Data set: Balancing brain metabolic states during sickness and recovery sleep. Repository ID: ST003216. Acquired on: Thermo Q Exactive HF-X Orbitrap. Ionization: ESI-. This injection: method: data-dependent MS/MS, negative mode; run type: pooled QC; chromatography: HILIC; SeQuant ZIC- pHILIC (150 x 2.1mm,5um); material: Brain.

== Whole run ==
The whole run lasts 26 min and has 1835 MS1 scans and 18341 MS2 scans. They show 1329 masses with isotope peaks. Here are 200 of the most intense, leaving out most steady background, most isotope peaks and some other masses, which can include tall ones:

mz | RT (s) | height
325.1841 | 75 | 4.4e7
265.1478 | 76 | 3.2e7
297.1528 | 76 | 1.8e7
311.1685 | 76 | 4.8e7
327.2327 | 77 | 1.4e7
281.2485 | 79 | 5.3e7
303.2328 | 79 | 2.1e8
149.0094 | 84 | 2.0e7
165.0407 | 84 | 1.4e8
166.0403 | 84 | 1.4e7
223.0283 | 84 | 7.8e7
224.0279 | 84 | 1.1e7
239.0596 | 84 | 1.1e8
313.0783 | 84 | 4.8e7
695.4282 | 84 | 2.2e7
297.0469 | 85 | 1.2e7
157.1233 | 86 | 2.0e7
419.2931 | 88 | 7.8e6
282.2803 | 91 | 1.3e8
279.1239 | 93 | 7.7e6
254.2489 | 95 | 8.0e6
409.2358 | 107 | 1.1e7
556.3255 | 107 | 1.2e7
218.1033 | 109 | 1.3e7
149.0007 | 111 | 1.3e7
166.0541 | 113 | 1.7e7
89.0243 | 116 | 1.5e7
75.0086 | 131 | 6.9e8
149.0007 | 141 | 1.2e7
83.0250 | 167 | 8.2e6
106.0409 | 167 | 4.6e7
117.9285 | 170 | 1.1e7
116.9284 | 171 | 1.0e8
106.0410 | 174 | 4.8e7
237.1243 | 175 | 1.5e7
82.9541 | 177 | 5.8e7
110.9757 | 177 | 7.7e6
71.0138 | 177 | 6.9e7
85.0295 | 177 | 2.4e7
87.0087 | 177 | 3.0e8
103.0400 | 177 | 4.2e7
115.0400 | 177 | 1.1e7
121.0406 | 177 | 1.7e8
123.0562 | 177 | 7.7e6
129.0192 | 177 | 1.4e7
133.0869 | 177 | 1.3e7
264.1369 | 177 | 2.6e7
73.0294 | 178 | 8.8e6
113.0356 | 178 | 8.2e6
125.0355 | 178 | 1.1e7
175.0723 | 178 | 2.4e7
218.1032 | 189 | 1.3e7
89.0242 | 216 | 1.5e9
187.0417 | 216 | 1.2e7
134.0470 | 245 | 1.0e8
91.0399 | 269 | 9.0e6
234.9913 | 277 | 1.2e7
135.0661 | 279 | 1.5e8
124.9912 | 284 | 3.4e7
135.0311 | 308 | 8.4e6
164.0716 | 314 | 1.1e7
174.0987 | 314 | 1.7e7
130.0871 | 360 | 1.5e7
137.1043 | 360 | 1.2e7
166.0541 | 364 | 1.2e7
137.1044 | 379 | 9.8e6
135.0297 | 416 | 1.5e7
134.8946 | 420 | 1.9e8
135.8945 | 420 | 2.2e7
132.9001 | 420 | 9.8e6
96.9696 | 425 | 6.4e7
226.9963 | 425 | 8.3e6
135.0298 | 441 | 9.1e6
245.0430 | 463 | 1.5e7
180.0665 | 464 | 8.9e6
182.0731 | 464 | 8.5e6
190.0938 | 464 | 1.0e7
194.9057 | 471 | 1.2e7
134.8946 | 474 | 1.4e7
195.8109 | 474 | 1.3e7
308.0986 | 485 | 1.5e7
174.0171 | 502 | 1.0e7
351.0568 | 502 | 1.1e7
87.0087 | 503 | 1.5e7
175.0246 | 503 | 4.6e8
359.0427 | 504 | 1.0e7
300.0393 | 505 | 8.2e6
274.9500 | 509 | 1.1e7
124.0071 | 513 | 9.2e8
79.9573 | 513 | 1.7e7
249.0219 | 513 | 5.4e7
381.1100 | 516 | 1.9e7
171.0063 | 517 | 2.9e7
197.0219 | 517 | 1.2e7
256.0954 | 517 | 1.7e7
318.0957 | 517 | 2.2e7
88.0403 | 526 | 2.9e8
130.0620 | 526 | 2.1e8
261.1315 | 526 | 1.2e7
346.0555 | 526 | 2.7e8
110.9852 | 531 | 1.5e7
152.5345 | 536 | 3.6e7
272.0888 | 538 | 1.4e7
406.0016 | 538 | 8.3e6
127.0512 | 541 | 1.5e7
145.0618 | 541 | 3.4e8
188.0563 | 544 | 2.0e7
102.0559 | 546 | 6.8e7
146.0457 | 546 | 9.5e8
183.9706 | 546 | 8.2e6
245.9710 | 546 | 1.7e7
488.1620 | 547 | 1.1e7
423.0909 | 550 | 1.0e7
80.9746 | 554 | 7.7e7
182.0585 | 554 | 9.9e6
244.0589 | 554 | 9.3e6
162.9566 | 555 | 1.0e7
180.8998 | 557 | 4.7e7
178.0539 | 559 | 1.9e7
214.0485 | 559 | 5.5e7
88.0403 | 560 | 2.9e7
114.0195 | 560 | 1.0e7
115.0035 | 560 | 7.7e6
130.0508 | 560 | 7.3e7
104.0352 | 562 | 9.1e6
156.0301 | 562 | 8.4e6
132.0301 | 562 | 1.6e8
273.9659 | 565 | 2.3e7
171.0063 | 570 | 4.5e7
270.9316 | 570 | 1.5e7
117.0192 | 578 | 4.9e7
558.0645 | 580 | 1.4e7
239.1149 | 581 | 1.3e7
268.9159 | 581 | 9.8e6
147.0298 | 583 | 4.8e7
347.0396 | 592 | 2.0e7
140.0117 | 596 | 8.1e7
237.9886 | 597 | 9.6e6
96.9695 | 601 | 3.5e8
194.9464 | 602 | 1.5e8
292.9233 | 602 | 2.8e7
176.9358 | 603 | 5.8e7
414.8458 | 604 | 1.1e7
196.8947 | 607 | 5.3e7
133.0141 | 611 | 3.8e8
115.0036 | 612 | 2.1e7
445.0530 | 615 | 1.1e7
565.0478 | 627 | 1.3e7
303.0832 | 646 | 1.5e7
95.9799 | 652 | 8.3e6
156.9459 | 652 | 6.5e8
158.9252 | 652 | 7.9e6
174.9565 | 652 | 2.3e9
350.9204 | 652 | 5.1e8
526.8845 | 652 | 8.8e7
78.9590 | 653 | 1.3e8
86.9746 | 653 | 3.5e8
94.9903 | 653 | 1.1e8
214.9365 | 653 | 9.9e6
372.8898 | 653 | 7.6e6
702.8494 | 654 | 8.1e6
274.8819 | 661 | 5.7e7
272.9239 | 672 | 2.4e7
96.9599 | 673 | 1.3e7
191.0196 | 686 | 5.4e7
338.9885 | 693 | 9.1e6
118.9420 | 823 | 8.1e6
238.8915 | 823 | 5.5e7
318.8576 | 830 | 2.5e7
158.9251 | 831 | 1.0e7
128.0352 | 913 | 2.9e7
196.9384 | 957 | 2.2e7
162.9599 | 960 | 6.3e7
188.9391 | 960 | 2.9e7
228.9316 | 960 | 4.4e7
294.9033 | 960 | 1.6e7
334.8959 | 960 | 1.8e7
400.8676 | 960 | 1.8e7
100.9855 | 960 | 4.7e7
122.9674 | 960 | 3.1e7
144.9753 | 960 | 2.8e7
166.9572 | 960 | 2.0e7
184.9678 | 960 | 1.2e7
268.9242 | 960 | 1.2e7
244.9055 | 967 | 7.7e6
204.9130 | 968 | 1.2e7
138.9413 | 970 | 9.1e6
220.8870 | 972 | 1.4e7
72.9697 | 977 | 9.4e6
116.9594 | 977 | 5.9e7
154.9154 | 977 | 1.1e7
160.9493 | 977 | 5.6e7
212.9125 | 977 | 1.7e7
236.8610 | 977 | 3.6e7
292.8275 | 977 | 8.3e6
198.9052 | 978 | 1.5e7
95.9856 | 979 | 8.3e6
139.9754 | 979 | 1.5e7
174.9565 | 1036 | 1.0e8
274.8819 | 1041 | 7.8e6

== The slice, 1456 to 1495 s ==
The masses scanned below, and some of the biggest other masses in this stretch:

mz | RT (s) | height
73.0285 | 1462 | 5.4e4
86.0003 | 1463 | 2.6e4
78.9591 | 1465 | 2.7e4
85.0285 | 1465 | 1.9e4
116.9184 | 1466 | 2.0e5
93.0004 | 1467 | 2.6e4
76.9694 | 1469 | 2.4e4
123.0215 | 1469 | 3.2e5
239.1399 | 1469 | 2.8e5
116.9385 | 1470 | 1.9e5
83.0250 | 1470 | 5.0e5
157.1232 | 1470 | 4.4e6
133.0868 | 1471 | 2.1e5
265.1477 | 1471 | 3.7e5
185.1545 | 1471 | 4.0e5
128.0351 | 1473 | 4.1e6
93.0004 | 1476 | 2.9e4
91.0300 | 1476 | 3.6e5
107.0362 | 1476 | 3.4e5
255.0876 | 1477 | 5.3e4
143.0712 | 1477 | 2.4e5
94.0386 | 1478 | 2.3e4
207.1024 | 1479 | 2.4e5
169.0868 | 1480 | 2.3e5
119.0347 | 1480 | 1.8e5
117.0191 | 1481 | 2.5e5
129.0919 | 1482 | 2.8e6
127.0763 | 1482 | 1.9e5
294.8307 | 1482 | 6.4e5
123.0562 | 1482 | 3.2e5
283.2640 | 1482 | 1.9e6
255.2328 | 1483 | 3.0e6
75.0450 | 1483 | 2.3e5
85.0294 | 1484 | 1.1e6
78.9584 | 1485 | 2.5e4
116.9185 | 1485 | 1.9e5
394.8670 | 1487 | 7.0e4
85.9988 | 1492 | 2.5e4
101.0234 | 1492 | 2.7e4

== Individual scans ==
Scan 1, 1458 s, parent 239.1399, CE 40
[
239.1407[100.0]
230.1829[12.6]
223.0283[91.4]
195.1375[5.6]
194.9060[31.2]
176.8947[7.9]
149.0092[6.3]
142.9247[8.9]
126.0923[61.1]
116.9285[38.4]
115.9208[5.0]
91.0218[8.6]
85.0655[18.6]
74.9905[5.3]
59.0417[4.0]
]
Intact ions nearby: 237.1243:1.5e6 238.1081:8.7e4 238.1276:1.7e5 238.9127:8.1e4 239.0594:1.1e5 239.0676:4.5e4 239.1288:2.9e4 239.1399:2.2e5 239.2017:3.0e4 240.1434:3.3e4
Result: By mass alone: 126.0923 C7H12NO-, 85.0655 C5H9O-. The spectrum may be mixed.

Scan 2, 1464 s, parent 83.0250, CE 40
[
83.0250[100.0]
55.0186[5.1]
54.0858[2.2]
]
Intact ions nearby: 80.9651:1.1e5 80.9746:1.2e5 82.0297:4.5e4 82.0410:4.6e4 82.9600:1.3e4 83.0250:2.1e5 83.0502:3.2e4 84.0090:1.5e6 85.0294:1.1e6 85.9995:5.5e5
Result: Composition C3H3N2O-; not identified further. A better scan would help confirm this.

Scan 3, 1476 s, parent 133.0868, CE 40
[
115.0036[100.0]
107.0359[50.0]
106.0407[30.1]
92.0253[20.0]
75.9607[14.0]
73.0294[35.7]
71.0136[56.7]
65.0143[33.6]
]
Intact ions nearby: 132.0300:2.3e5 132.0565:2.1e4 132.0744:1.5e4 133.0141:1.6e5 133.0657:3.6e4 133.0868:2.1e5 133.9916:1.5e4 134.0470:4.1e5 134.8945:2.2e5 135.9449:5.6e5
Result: Ion formula probably C6H13O3-.

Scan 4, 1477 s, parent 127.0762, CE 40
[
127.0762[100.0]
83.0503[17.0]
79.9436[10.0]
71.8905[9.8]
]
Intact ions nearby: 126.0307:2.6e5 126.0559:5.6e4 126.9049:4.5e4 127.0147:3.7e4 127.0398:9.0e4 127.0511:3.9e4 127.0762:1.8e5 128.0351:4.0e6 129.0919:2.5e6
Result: Likely formula C7H12O2 ([M-H]-, ion C7H11O2-). The spectrum may be mixed.

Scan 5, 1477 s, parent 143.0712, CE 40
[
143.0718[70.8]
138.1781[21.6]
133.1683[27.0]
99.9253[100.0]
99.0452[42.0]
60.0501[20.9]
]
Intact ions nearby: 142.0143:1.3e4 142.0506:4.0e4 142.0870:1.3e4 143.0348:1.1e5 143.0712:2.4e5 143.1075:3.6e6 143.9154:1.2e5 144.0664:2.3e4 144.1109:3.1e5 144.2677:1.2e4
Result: Composition C7H11O3-; not identified further. The spectrum may be mixed.

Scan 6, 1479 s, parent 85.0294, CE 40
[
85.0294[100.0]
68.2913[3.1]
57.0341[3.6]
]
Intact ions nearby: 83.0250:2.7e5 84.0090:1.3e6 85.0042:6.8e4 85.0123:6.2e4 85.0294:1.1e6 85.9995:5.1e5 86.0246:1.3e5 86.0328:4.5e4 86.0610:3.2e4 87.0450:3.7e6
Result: Composition C4H5O2-; not identified further. A better scan would help confirm this.
Annotated peaks: m/z 85.0294 C4H5O2- precursor; m/z 57.0341 C3H5O- (loss of CO)
Possible structures for C4H6O2 [M-H]- (probability): 0.28 Methacrylic acid, C=C(C)C(=O)O; 0.04 2-hydroxy-2-methylcyclopropan-1-one, CC1(O)CC1=O; 0.03 bicyclo[1.1.0]butane-1,2-diol, OC1C2CC12O; 0.65 not listed

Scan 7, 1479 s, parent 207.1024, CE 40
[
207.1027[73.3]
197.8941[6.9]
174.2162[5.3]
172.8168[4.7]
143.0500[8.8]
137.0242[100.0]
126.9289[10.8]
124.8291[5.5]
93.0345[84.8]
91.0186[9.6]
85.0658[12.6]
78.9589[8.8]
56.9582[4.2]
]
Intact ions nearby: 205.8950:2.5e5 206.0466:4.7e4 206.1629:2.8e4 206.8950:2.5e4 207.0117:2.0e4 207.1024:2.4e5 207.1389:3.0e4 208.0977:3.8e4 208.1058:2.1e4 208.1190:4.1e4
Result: Likely formula C12H16O3 ([M-H]-, ion C12H15O3-).
Annotated peaks: m/z 207.1027 C12H15O3- precursor; m/z 143.0500 C10H7O-; m/z 137.0242 C7H5O3- (loss of C5H10); m/z 93.0345 C6H5O-; m/z 85.0658 C5H9O-
Possible structures for C12H16O3 [M-H]- (probability): 0.36 Isoamyl salicylate, CC(C)CCOC(=O)c1ccccc1O; 0.21 Amyl salicylate, CCCCCOC(=O)c1ccccc1O; 0.04 2-methylbutyl 2-hydroxybenzoate, CCC(C)COC(=O)c1ccccc1O; 0.39 not listed

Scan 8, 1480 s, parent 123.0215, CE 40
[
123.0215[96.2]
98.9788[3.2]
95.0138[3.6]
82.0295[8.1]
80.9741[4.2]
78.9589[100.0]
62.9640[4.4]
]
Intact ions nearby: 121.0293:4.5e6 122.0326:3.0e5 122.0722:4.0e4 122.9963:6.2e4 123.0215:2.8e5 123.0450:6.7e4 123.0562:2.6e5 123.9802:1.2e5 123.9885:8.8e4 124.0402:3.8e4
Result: Likely formula C3H9O3P ([M-H]-, ion C3H8O3P-).
Annotated peaks: m/z 123.0215 C3H8O3P- precursor; m/z 80.9741 H2O3P- (loss of C3H6); m/z 78.9589 O3P- (loss of C3H8)
Possible structures for C3H9O3P [M-H]- (probability): 0.28 propylphosphonic acid, CCCP(=O)(O)O; 0.09 propan-2-ylphosphonic acid, CC(C)P(=O)(O)O; 0.63 not listed

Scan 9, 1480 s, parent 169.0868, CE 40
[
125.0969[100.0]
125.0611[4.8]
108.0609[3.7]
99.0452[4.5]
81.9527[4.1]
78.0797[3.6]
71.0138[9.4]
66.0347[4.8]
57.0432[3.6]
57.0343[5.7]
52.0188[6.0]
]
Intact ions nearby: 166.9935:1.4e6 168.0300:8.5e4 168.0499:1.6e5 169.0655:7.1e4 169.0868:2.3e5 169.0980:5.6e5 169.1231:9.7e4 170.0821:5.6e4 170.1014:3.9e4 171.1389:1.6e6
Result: Likely formula C9H14O3 ([M-H]-, ion C9H13O3-).
Annotated peaks: m/z 125.0969 C8H13O- (loss of CO2); m/z 125.0611 C7H9O2- (loss of C2H4O); m/z 99.0452 C5H7O2- (loss of C4H6O); m/z 71.0138 C3H3O2- (loss of C6H10O); m/z 57.0343 C3H5O-
Possible structures for C9H14O3 [M-H]- (probability): 0.07 CC(=O)C1CC(C(=O)O)C1(C)C; 0.07 2,2-dimethyl-4-oxocyclohexane-1-carboxylic acid, CC1(C)CC(=O)CCC1C(=O)O; 0.05 3,3-dimethyl-4-oxocyclohexane-1-carboxylic acid, CC1(C)CC(C(=O)O)CCC1=O; 0.04 2,2-dimethyl-5-oxocyclohexane-1-carboxylic acid, CC1(C)CCC(=O)CC1C(=O)O; 0.03 1-methyl-2-oxabicyclo[2.2.2]octane-3-carboxylic acid, CC12CCC(CC1)C(C(=O)O)O2; 0.74 not listed

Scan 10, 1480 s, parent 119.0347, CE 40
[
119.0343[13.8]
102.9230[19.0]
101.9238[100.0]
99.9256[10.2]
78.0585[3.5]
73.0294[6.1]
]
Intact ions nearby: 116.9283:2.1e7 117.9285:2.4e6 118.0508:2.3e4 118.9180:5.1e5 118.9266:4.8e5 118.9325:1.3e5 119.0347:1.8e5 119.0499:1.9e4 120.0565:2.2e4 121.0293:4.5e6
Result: Likely inorganic or metal-containing ion. The spectrum may be mixed.

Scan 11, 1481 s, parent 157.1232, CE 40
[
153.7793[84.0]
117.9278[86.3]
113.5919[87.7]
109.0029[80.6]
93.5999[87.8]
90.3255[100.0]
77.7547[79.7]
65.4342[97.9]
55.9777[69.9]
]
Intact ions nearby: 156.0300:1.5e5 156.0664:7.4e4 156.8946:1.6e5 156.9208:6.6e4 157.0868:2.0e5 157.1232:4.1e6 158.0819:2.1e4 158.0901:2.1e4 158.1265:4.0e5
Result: Composition C9H17O2-; not identified further. Some main peaks are unassigned, so the spectrum may be mixed.

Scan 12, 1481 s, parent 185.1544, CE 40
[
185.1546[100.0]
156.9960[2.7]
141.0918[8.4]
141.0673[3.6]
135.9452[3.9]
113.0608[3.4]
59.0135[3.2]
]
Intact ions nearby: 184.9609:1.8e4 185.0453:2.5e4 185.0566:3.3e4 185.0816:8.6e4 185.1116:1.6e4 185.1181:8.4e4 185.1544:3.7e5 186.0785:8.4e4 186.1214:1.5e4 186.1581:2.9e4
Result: Likely formula C11H22O2 ([M-H]-, ion C11H21O2-).
Annotated peaks: m/z 185.1546 C11H21O2- precursor; m/z 141.0918 C8H13O2- (loss of C3H8); m/z 113.0608 C6H9O2- (loss of C5H12); m/z 59.0135 C2H3O2-

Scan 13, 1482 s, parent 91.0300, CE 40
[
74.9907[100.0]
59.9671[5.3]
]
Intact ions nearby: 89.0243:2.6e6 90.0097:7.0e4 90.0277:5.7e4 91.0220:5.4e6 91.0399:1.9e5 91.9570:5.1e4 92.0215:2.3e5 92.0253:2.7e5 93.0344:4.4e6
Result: Ion formula probably C5H3N2-. Another ion of the same compound would help confirm this. Some main peaks are unassigned, so the spectrum may be mixed. The spectrum may be mixed.

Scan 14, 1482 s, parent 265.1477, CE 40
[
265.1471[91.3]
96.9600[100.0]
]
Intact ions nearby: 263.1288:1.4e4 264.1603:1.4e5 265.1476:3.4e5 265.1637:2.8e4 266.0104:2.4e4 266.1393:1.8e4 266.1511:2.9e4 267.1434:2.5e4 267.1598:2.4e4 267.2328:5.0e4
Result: [M-H]- of C12H26O4S; a weak lead is Dodecyl sulfate, CCCCCCCCCCCCOS(=O)(=O)O or something close to it.
Annotated peaks: m/z 265.1471 C12H25O4S- precursor; m/z 96.9600 HO4S-

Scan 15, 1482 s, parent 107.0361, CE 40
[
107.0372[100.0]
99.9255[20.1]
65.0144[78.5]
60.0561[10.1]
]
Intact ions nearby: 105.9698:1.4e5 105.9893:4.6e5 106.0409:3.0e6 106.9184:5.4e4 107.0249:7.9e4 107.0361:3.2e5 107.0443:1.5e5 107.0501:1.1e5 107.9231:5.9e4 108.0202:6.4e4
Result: Composition C4H3N4-; not identified further. May be an in-source fragment.
Annotated peaks: m/z 107.0372 C4H3N4- precursor; m/z 65.0144 C3HN2- (loss of CH2N2)

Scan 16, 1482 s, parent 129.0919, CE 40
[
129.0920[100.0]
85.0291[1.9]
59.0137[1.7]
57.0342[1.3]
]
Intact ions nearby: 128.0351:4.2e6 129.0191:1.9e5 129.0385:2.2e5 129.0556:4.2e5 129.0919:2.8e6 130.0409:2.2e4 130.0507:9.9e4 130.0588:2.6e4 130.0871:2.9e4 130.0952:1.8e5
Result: Likely formula C7H14O2 ([M-H]-, ion C7H13O2-).
Annotated peaks: m/z 129.0920 C7H13O2- precursor; m/z 85.0291 C4H5O2- (loss of C3H8); m/z 59.0137 C2H3O2- (loss of C5H10); m/z 57.0342 C3H5O- (loss of C4H8O)

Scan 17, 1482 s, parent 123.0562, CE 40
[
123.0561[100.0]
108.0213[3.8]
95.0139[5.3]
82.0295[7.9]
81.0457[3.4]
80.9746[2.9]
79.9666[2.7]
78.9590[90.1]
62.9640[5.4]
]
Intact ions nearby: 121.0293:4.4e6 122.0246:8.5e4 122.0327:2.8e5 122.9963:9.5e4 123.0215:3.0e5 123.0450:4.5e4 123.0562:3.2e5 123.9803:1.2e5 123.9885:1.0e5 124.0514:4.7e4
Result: Likely formula C6H8N2O ([M-H]-, ion C6H7N2O-). The spectrum may be mixed.

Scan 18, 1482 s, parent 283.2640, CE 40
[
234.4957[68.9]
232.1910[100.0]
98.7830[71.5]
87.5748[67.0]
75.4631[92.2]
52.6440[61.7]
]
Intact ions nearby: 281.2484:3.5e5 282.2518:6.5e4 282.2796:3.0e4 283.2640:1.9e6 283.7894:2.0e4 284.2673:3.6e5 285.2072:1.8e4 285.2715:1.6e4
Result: Composition C18H35O2-; not identified further. A better scan would help confirm this. Some main peaks are unassigned, so the spectrum may be mixed.

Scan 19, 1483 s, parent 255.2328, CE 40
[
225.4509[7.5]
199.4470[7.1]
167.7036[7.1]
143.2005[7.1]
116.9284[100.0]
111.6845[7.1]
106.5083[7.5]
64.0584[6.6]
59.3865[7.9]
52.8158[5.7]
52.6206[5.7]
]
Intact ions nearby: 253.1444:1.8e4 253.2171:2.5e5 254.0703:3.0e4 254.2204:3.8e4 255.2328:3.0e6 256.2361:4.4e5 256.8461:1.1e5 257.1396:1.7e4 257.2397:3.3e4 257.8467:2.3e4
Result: Ion formula probably C16H31O2-. A better scan would help confirm this. Some main peaks are unassigned, so the spectrum may be mixed.

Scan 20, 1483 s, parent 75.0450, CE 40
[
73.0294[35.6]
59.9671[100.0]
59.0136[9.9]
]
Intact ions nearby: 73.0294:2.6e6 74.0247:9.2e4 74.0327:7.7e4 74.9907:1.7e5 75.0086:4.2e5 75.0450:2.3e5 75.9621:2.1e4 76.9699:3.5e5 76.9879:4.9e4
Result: Likely formula C3H8O2 ([M-H]-, ion C3H7O2-). The spectrum may be mixed.

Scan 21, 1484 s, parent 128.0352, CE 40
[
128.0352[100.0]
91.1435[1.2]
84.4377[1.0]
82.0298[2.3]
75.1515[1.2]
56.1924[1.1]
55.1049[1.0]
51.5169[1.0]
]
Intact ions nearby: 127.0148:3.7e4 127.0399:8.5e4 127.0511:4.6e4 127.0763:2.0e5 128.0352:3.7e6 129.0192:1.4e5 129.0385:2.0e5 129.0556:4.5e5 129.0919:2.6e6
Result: Composition C5H6NO3-; not identified further. A better scan would help confirm this.

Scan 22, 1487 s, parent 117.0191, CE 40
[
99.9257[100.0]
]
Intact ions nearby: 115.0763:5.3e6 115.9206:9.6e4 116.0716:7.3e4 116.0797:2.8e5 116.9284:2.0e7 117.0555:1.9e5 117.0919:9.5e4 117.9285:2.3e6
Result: Composition C4H5O4-; not identified further. The spectrum may be mixed.

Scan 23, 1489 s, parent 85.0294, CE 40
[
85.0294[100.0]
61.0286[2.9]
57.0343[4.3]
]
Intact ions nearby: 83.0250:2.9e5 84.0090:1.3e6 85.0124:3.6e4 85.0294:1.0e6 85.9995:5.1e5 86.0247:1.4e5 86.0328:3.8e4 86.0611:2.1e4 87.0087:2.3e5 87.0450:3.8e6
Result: Composition C4H5O2-; not identified further. Another ion of the same compound would help confirm this.
Annotated peaks: m/z 85.0294 C4H5O2- precursor; m/z 57.0343 C3H5O- (loss of CO)

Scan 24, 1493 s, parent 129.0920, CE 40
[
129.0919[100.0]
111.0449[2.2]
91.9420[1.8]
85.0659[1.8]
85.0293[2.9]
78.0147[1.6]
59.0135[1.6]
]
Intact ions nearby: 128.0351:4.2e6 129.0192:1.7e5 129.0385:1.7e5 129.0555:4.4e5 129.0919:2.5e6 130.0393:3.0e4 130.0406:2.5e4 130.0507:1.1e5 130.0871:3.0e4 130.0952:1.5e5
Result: Likely formula C7H14O2 ([M-H]-, ion C7H13O2-).
Annotated peaks: m/z 129.0919 C7H13O2- precursor; m/z 85.0659 C5H9O- (loss of C2H4O); m/z 85.0293 C4H5O2- (loss of C3H8); m/z 59.0135 C2H3O2- (loss of C5H10)
Possible structures for C7H14O2 [M-H]- (probability): 0.11 3,4-dimethyl valeric acid, CC(C)C(C)CC(=O)O; 0.03 CCCC(C)CC(=O)O; 0.86 not listed

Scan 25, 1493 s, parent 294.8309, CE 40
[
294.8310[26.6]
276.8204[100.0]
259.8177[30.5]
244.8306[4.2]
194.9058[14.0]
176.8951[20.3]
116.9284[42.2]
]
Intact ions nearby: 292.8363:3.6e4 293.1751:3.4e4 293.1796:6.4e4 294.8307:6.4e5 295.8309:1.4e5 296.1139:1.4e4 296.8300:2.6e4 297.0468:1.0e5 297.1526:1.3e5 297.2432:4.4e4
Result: Likely inorganic or metal-containing ion.

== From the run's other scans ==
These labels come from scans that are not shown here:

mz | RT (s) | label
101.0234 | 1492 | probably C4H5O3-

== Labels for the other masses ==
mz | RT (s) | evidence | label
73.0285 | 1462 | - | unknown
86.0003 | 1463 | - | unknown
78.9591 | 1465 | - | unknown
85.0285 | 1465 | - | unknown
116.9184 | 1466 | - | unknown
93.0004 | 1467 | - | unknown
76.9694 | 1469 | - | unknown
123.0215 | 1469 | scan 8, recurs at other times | probably C3H9O3P [M-H]- (perhaps background, or a peak's tail)
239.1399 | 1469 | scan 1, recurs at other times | unknown (perhaps background, or a peak's tail)
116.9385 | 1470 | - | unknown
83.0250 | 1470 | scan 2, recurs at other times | probably C3H3N2O- (perhaps background, or a peak's tail)
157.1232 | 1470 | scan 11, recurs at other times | probably C9H17O2- (the spectrum may be mixed) (perhaps background, or a peak's tail)
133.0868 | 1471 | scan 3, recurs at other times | tentatively C6H13O3- (perhaps background, or a peak's tail)
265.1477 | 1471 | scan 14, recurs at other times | tentatively Dodecyl sulfate or an isomer, C12H26O4S [M-H]-, usually a lab contaminant (perhaps background, or a peak's tail)
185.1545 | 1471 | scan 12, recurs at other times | probably C11H22O2 [M-H]- (perhaps background, or a peak's tail)
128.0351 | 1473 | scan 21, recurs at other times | probably C5H6NO3- (perhaps background, or a peak's tail)
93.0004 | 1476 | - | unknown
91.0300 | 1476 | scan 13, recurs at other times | tentatively C5H3N2- (the spectrum may be mixed) (perhaps background, or a peak's tail)
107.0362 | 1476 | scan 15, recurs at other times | C4H3N4- (perhaps background, or a peak's tail)
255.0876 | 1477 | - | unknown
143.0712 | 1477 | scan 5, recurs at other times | probably C7H11O3- (the spectrum may be mixed) (perhaps background, or a peak's tail)
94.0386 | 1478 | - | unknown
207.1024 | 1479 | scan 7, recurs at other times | probably C12H16O3 [M-H]- (perhaps background, or a peak's tail)
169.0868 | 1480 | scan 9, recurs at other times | probably C9H14O3 [M-H]- (perhaps background, or a peak's tail)
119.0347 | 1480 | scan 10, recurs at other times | probably an inorganic or metal-containing ion (perhaps background, or a peak's tail)
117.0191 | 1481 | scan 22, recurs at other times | probably C4H5O4- (the spectrum may be mixed) (perhaps background, or a peak's tail)
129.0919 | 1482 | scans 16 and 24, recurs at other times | probably C7H14O2 [M-H]- (perhaps background, or a peak's tail)
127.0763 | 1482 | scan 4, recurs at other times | probably C7H12O2 [M-H]- (the spectrum may be mixed) (perhaps background, or a peak's tail)
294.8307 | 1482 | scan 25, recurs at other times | probably an inorganic or metal-containing ion (perhaps background, or a peak's tail)
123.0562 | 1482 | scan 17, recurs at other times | probably C6H8N2O [M-H]- (the spectrum may be mixed) (perhaps background, or a peak's tail)
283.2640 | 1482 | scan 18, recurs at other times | probably C18H35O2- (the spectrum may be mixed) (perhaps background, or a peak's tail)
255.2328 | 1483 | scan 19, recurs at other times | tentatively C16H31O2- (the spectrum may be mixed) (perhaps background, or a peak's tail)
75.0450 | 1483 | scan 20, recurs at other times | probably C3H8O2 [M-H]- (the spectrum may be mixed) (perhaps background, or a peak's tail)
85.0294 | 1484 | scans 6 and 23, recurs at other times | probably C4H5O2- (perhaps background, or a peak's tail)
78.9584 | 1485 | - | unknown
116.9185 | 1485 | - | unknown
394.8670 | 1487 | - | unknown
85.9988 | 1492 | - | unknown